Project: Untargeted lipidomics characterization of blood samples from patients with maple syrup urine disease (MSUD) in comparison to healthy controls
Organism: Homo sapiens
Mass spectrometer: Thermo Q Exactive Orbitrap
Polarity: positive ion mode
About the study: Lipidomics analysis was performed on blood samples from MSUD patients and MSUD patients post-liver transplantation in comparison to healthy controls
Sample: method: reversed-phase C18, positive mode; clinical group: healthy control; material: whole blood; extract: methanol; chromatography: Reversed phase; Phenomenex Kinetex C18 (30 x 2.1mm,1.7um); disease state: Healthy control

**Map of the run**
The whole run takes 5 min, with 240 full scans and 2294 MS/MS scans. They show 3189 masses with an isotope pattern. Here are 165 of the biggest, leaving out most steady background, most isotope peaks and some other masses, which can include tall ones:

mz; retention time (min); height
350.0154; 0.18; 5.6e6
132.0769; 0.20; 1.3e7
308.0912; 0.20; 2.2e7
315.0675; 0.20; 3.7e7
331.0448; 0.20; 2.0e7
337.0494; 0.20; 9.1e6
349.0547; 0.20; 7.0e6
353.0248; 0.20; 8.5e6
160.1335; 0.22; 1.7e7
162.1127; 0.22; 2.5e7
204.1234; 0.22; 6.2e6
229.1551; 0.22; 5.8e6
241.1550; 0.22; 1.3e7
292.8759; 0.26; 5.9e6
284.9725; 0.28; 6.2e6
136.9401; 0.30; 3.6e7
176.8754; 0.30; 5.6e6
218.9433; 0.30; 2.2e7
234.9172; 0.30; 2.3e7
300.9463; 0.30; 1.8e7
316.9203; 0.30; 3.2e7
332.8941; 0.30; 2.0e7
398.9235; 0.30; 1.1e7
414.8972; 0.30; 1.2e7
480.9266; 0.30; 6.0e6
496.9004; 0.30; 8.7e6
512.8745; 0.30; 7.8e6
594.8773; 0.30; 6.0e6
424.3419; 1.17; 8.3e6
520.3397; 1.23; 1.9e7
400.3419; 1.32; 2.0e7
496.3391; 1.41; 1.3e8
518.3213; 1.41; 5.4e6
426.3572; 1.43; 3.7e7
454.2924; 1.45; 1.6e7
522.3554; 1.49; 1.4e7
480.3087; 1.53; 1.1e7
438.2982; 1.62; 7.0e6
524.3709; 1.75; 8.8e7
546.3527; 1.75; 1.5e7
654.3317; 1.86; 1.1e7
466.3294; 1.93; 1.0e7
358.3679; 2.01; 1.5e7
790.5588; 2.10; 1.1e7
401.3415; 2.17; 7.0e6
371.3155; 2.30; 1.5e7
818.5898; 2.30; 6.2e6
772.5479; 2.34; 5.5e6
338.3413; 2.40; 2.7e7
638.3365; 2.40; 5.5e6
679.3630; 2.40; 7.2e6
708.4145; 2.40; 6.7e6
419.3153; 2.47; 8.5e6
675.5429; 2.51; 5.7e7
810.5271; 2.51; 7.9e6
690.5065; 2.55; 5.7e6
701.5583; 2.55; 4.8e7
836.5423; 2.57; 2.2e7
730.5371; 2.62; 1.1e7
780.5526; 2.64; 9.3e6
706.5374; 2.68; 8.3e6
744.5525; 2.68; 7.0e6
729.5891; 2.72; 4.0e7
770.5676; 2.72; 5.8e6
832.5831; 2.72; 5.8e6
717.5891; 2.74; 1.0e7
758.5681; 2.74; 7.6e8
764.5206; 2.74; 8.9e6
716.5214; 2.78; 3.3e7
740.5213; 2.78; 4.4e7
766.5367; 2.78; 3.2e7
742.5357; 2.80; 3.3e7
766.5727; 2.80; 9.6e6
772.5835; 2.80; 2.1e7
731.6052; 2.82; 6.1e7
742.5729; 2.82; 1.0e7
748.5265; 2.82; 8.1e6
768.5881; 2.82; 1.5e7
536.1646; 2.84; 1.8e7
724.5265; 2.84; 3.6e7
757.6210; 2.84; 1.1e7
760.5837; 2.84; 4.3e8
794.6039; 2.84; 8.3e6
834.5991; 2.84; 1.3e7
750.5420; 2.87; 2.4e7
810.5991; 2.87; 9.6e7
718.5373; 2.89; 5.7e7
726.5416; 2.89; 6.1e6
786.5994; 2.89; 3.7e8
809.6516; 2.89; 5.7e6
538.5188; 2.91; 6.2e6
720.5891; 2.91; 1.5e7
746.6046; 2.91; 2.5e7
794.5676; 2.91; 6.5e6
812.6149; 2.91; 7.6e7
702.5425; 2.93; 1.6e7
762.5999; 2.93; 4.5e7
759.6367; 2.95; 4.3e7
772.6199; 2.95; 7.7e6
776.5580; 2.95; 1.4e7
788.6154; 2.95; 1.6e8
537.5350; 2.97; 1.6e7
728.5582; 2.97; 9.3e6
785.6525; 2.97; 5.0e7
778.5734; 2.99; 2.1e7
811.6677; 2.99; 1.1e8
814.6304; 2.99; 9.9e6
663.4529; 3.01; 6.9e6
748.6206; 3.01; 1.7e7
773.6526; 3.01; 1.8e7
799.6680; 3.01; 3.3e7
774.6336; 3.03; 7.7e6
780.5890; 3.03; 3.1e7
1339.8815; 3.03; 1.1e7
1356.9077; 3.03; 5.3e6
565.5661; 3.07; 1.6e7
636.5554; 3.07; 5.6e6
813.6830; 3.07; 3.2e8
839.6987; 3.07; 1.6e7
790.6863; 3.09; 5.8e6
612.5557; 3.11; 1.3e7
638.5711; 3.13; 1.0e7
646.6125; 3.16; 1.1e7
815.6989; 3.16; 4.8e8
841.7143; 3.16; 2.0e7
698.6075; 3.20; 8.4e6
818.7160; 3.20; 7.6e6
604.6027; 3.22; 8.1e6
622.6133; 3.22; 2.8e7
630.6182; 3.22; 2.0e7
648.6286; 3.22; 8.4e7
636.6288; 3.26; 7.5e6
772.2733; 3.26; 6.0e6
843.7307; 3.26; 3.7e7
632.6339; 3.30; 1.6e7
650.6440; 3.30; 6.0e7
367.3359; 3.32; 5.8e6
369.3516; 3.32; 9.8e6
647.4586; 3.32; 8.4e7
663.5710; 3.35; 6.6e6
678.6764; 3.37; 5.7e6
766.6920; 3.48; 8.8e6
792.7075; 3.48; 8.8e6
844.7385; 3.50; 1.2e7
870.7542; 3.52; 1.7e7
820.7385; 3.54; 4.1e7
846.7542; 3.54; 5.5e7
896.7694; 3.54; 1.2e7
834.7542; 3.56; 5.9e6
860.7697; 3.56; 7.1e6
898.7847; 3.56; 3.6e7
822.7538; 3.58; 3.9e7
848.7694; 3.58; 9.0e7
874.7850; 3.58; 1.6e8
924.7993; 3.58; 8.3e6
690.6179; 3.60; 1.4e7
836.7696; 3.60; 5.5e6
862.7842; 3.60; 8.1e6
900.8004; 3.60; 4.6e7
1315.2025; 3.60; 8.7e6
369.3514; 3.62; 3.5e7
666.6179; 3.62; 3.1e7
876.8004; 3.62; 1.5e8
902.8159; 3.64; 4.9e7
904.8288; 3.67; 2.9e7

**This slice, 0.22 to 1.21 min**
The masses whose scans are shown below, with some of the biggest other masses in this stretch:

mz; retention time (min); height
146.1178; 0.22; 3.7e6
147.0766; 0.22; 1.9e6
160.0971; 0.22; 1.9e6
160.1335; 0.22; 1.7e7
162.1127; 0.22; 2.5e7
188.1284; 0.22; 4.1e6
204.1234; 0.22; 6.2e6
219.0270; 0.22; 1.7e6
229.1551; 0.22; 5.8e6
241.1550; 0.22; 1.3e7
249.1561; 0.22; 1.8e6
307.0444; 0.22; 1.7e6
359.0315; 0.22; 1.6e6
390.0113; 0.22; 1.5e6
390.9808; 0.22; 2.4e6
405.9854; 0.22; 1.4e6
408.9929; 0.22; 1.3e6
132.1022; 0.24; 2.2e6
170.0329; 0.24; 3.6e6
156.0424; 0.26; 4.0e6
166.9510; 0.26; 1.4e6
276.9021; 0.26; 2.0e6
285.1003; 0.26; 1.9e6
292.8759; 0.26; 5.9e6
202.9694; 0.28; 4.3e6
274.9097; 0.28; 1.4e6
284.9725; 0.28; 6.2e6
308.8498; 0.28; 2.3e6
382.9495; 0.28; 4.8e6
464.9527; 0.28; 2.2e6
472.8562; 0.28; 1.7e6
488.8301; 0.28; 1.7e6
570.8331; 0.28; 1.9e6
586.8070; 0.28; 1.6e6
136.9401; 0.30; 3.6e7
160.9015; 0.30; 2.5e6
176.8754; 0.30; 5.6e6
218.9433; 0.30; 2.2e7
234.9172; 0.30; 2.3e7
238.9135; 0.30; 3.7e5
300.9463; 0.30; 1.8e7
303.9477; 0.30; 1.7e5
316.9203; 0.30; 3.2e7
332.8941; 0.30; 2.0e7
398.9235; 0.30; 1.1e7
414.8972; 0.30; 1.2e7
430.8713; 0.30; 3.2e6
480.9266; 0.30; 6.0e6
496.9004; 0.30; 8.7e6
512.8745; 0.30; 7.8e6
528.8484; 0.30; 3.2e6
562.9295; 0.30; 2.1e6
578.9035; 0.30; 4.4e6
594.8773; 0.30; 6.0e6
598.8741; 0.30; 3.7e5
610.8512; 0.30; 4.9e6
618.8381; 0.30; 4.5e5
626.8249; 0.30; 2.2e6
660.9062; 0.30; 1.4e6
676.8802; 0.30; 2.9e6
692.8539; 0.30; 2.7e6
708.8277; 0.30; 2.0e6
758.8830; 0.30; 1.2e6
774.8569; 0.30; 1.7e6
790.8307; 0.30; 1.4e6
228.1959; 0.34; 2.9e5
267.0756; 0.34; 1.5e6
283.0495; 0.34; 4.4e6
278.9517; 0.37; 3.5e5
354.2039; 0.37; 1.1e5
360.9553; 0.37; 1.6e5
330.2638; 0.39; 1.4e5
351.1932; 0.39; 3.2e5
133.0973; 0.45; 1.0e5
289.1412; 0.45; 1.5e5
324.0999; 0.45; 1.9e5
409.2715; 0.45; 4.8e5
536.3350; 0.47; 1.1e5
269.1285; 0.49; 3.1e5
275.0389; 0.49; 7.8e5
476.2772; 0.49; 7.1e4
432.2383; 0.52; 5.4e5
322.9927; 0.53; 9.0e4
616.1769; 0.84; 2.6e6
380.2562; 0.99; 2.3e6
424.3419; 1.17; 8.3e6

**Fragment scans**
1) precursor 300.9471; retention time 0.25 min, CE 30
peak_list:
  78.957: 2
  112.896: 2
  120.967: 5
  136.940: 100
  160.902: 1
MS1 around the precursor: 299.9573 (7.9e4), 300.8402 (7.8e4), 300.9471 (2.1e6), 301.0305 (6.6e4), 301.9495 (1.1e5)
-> Reads as salt cluster ion (C6H9O6Na2K2+).

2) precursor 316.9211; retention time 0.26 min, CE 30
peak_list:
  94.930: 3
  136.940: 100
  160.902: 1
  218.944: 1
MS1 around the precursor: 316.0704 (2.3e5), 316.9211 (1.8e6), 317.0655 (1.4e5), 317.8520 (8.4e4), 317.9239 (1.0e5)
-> Reads as inorganic or metal-containing ion. This scan alone may not settle the call.

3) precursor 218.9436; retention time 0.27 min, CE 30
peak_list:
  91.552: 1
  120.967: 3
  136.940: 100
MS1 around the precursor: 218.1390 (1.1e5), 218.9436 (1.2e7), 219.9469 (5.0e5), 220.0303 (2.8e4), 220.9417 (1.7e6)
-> Reads as salt cluster ion (C2H6O6PNaK+).

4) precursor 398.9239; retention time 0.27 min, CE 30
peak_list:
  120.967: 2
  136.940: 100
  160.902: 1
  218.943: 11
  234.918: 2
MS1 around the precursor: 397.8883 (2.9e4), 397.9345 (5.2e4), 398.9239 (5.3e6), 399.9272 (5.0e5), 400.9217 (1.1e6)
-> Reads as inorganic or metal-containing ion.

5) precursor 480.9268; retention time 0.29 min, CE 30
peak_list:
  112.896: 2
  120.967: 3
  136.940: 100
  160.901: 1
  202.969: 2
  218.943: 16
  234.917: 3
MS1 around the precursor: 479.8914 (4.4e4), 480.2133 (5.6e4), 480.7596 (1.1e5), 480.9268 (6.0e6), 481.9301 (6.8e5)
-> Reads as inorganic or metal-containing ion.

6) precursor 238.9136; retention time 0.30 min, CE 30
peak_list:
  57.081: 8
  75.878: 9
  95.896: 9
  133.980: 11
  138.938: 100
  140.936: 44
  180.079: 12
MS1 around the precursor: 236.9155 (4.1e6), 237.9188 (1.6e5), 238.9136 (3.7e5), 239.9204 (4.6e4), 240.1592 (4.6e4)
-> Reads as inorganic or metal-containing ion.

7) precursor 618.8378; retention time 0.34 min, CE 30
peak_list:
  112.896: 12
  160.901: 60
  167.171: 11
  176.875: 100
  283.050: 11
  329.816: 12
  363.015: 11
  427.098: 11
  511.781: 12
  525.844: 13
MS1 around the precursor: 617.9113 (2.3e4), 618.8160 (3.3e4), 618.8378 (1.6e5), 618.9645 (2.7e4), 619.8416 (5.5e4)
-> Reads as inorganic or metal-containing ion.

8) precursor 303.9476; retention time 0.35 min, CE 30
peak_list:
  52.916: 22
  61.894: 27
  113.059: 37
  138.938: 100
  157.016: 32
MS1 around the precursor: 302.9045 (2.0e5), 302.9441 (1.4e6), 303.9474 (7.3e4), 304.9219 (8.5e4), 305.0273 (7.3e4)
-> Reads as inorganic or metal-containing ion.

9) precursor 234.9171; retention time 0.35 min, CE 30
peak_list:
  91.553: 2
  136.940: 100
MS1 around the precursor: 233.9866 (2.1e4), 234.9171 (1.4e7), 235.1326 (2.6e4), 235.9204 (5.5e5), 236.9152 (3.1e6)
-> Reads as salt cluster ion (C2H6O6PK2+). This scan alone may not settle the call.

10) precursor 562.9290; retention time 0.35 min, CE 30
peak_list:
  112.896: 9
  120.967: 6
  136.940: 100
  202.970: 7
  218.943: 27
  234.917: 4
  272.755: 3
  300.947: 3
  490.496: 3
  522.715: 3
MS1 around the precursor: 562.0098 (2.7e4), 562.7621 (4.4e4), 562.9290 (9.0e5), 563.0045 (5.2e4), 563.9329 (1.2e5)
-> Reads as inorganic or metal-containing ion.

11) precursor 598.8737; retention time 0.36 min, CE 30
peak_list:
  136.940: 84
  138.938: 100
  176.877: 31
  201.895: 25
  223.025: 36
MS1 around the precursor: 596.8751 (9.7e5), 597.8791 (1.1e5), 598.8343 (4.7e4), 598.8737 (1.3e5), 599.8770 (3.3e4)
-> Reads as inorganic or metal-containing ion.

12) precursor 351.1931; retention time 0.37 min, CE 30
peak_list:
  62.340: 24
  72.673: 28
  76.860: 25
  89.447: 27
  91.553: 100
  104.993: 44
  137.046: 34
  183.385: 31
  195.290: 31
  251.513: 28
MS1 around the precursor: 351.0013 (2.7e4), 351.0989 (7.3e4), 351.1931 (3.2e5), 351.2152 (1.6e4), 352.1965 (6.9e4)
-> Tentative composition C18H32KO4+. This ion alone may not settle the call. Much of the strong signal is not assigned to this ion.

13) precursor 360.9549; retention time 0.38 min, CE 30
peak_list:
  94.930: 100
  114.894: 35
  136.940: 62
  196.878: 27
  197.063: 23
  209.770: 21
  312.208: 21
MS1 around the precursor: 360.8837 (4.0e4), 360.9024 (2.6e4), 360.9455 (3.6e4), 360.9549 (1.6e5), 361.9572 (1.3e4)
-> Reads as inorganic or metal-containing ion.

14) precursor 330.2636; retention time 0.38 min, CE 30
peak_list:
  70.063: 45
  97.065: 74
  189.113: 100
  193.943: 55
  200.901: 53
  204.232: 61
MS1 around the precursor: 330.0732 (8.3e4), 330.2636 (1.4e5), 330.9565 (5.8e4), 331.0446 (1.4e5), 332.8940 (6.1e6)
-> Tentative composition C18H36NO4+.

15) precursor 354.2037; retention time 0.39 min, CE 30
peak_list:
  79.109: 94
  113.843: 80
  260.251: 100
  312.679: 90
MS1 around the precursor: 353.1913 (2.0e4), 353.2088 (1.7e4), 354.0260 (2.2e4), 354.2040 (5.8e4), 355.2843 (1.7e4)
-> Tentative composition C17H33KNO4+. This ion alone may not settle the call. Much of the strong signal is not assigned to this ion.

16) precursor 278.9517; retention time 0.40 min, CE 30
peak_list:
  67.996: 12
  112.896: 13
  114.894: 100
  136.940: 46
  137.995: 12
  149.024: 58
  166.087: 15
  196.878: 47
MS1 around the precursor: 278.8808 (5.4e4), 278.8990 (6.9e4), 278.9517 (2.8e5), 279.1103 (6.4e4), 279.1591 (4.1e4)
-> Reads as inorganic or metal-containing ion. The spectrum may be mixed.

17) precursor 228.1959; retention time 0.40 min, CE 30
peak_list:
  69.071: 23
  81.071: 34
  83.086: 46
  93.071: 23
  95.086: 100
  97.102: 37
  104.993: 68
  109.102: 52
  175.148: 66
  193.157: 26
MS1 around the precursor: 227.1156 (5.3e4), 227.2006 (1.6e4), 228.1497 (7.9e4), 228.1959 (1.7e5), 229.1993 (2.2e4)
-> Composition C13H26NO2+; not identified further.
Annotated peaks:
  109.102: C8H13+
  97.102: C7H13+
  95.086: C7H11+
  93.071: C7H9+
  83.086: C6H11+
  81.071: C6H9+
  69.071: C5H9+

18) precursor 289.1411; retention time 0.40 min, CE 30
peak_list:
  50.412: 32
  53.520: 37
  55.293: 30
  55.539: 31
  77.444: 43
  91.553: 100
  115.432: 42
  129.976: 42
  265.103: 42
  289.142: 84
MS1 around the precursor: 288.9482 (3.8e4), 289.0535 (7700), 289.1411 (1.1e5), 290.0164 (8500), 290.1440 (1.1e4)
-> Tentative composition C12H26KO5+. This ion alone may not settle the call. Much of the strong signal is not assigned to this ion.

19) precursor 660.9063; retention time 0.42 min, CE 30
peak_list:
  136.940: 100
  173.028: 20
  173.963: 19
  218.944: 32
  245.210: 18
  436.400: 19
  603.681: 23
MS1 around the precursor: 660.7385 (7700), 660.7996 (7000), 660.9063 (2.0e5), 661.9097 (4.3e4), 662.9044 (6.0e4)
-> Reads as inorganic or metal-containing ion.

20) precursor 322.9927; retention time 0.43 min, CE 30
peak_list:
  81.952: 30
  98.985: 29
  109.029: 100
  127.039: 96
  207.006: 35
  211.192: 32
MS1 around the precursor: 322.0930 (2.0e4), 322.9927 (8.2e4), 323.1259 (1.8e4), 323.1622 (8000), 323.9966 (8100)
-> Composition C6H13O11P2+; not identified further. Class: Organooxygen compounds.
Annotated peaks:
  127.039: C6H7O3+
  109.029: C6H5O2+
  98.985: H4O4P+

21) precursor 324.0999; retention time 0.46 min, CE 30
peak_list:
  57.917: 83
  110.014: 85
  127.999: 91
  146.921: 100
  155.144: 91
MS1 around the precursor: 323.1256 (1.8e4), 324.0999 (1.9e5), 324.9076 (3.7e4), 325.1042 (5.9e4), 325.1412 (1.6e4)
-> Tentative composition C17H19KNO3+. This ion alone may not settle the call. Much of the strong signal is not assigned to this ion.

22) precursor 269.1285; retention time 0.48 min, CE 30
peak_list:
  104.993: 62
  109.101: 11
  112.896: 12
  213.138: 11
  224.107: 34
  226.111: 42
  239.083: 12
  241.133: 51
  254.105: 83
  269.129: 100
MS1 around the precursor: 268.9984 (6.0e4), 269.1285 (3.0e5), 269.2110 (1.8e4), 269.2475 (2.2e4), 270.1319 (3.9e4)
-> Tentative composition C16H17N2O2+.

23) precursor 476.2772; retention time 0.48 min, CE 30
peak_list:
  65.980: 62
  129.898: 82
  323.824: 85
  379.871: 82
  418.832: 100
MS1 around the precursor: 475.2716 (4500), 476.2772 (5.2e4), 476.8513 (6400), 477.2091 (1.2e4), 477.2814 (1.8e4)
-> Tentative composition C23H43NO7P+. This scan alone may not settle the call. Much of the strong signal is not assigned to this ion.

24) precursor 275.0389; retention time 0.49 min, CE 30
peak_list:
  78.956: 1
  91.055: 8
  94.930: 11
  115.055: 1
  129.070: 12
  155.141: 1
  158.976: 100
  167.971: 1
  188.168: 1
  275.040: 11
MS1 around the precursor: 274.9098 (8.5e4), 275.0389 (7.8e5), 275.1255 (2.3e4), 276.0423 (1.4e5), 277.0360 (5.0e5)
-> Tentative composition C16H13Cl2+.
Annotated peaks:
  275.040: precursor
  158.976: C7H5Cl2+
  129.070: C10H9+
  91.055: C7H7+

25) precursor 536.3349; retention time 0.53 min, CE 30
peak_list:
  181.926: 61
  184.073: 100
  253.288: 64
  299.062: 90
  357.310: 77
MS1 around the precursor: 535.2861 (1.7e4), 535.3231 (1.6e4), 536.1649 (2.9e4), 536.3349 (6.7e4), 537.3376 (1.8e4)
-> Tentative composition C26H51NO8P+.

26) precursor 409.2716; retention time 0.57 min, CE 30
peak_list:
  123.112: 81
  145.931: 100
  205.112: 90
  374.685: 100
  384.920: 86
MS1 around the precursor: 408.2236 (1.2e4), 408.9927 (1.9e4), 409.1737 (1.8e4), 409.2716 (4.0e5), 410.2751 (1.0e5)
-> Composition C22H42KO4+; not identified further. This ion alone may not settle the call. Much of the strong signal is not assigned to this ion.

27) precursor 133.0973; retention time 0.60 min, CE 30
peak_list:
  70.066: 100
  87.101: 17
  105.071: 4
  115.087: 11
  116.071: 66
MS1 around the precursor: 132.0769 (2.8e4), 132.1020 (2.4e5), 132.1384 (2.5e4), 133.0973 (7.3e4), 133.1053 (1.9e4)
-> Likely Ornithine, NCCCC(N)C(=O)O (C5H12N2O2, [M+H]+). Class: Carboxylic acids and derivatives.
Candidates for C5H12N2O2 [M+H]+, with the chance of each:
  Ornithine, NCCCC(N)C(=O)O 0.82
  none of these 0.18
Annotated peaks:
  116.071: C5H10NO2+
  115.087: C5H11N2O+
  70.066: C4H8N+

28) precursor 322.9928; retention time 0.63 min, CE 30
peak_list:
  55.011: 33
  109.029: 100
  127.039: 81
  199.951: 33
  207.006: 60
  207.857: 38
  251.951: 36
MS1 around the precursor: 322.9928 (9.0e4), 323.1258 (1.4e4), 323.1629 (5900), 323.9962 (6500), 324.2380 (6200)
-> Tentative composition C6H13O11P2+. This scan alone may not settle the call. Much of the strong signal is not assigned to this ion.

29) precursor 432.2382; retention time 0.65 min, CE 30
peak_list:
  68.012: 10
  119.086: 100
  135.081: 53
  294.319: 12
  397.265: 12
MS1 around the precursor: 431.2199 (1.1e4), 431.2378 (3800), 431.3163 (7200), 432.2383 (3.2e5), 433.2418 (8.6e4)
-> Tentative composition C24H34NO6+.
Annotated peaks:
  135.081: C9H11O+
  119.086: C9H11+

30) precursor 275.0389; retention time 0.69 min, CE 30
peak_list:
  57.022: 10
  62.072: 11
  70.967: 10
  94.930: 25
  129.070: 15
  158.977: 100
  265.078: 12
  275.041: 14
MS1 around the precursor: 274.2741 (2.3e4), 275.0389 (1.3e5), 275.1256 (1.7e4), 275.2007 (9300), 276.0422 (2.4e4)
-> Tentative composition C16H13Cl2+.
Candidates for C16H14Cl2O [M+H-H2O]+, with the chance of each:
  Proclonol, OC(c1ccc(Cl)cc1)(c1ccc(Cl)cc1)C1CC1 0.18
  4-(3,4-dichlorophenyl)-1,2,3,4-tetrahydronaphthalen-1-ol, OC1CCC(c2ccc(Cl)c(Cl)c2)c2ccccc21 0.03
  none of these 0.79
Annotated peaks:
  275.041: precursor
  158.977: C7H5Cl2+
  129.070: C10H9+

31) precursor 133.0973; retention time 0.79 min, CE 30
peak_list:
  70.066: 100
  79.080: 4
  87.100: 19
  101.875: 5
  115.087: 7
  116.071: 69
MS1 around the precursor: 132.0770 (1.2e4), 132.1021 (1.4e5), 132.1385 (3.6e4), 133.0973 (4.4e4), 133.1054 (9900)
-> Likely Ornithine, NCCCC(N)C(=O)O (C5H12N2O2, [M+H]+).
Candidates for C5H12N2O2 [M+H]+, with the chance of each:
  Ornithine, NCCCC(N)C(=O)O 0.82
  none of these 0.18
Annotated peaks:
  116.071: C5H10NO2+
  115.087: C5H11N2O+
  70.066: C4H8N+

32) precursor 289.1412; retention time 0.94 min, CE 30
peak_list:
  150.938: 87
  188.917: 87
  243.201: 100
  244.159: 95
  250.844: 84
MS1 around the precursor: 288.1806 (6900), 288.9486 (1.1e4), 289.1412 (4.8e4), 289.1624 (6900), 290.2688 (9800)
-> Tentative composition C12H26KO5+. This ion alone may not settle the call. Much of the strong signal is not assigned to this ion.

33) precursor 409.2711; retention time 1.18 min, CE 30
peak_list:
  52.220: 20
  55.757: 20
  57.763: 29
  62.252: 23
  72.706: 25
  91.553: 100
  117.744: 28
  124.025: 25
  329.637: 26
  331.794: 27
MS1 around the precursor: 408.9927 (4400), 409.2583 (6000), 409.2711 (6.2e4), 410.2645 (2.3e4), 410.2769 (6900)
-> Composition C22H42KO4+; not identified further. This ion alone may not settle the call. Much of the strong signal is not assigned to this ion.

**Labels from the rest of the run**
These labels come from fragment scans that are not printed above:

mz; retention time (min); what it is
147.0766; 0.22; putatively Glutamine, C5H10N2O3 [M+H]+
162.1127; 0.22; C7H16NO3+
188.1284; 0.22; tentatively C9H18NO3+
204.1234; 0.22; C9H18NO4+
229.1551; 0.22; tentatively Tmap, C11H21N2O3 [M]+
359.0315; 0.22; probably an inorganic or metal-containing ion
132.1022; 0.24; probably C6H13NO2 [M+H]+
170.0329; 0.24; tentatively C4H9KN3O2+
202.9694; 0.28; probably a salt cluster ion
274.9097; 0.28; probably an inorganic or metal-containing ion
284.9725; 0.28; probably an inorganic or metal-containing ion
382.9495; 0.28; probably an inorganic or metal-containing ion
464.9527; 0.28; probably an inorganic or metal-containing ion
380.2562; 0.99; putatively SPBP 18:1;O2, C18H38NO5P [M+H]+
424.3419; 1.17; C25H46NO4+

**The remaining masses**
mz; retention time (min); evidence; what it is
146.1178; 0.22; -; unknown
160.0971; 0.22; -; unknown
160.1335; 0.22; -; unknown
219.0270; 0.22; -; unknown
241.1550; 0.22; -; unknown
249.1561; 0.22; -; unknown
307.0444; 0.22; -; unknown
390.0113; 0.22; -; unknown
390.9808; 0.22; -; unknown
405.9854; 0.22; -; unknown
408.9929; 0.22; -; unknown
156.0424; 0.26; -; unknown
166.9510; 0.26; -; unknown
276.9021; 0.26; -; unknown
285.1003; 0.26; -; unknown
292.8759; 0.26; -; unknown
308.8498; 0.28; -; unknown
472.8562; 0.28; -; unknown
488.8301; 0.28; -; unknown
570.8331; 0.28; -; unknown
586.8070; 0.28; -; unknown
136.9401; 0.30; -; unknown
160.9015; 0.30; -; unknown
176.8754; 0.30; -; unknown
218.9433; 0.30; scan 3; probably a salt cluster ion
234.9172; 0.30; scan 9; probably a salt cluster ion
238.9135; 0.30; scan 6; probably an inorganic or metal-containing ion
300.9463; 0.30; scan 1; probably a salt cluster ion
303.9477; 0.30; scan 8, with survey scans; probably an isotope peak of 300.9463
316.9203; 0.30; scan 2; probably an inorganic or metal-containing ion
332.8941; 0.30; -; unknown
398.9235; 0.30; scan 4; probably an inorganic or metal-containing ion
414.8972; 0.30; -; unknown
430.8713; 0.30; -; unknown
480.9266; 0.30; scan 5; probably an inorganic or metal-containing ion
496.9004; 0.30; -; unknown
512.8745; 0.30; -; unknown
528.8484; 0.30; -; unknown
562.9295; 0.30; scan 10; probably an inorganic or metal-containing ion
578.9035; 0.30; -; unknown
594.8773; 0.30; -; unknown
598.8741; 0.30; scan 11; probably an inorganic or metal-containing ion
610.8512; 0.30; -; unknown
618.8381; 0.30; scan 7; probably an inorganic or metal-containing ion
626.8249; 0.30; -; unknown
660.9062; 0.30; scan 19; probably an inorganic or metal-containing ion
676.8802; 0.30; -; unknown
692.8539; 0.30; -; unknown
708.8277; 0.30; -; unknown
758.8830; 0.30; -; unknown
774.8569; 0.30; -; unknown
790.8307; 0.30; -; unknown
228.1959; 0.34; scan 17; C13H26NO2+
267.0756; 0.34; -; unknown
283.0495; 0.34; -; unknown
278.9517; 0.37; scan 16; probably an inorganic or metal-containing ion
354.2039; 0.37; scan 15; tentatively C17H33KNO4+ (the spectrum may be mixed)
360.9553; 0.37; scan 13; probably an inorganic or metal-containing ion
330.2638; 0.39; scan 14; tentatively C18H36NO4+
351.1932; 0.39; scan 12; tentatively C18H32KO4+ (the spectrum may be mixed)
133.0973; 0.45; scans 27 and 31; likely Ornithine, C5H12N2O2 [M+H]+
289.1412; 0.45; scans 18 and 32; tentatively C12H26KO5+ (the spectrum may be mixed)
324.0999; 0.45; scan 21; tentatively C17H19KNO3+ (the spectrum may be mixed)
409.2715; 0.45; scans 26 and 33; probably C22H42KO4+ (the spectrum may be mixed)
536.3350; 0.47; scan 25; tentatively C26H51NO8P+
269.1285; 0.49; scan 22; tentatively C16H17N2O2+
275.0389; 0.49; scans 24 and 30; tentatively C16H13Cl2+
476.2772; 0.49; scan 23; tentatively C23H43NO7P+ (the spectrum may be mixed)
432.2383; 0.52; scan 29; tentatively C24H34NO6+
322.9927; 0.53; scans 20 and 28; C6H13O11P2+
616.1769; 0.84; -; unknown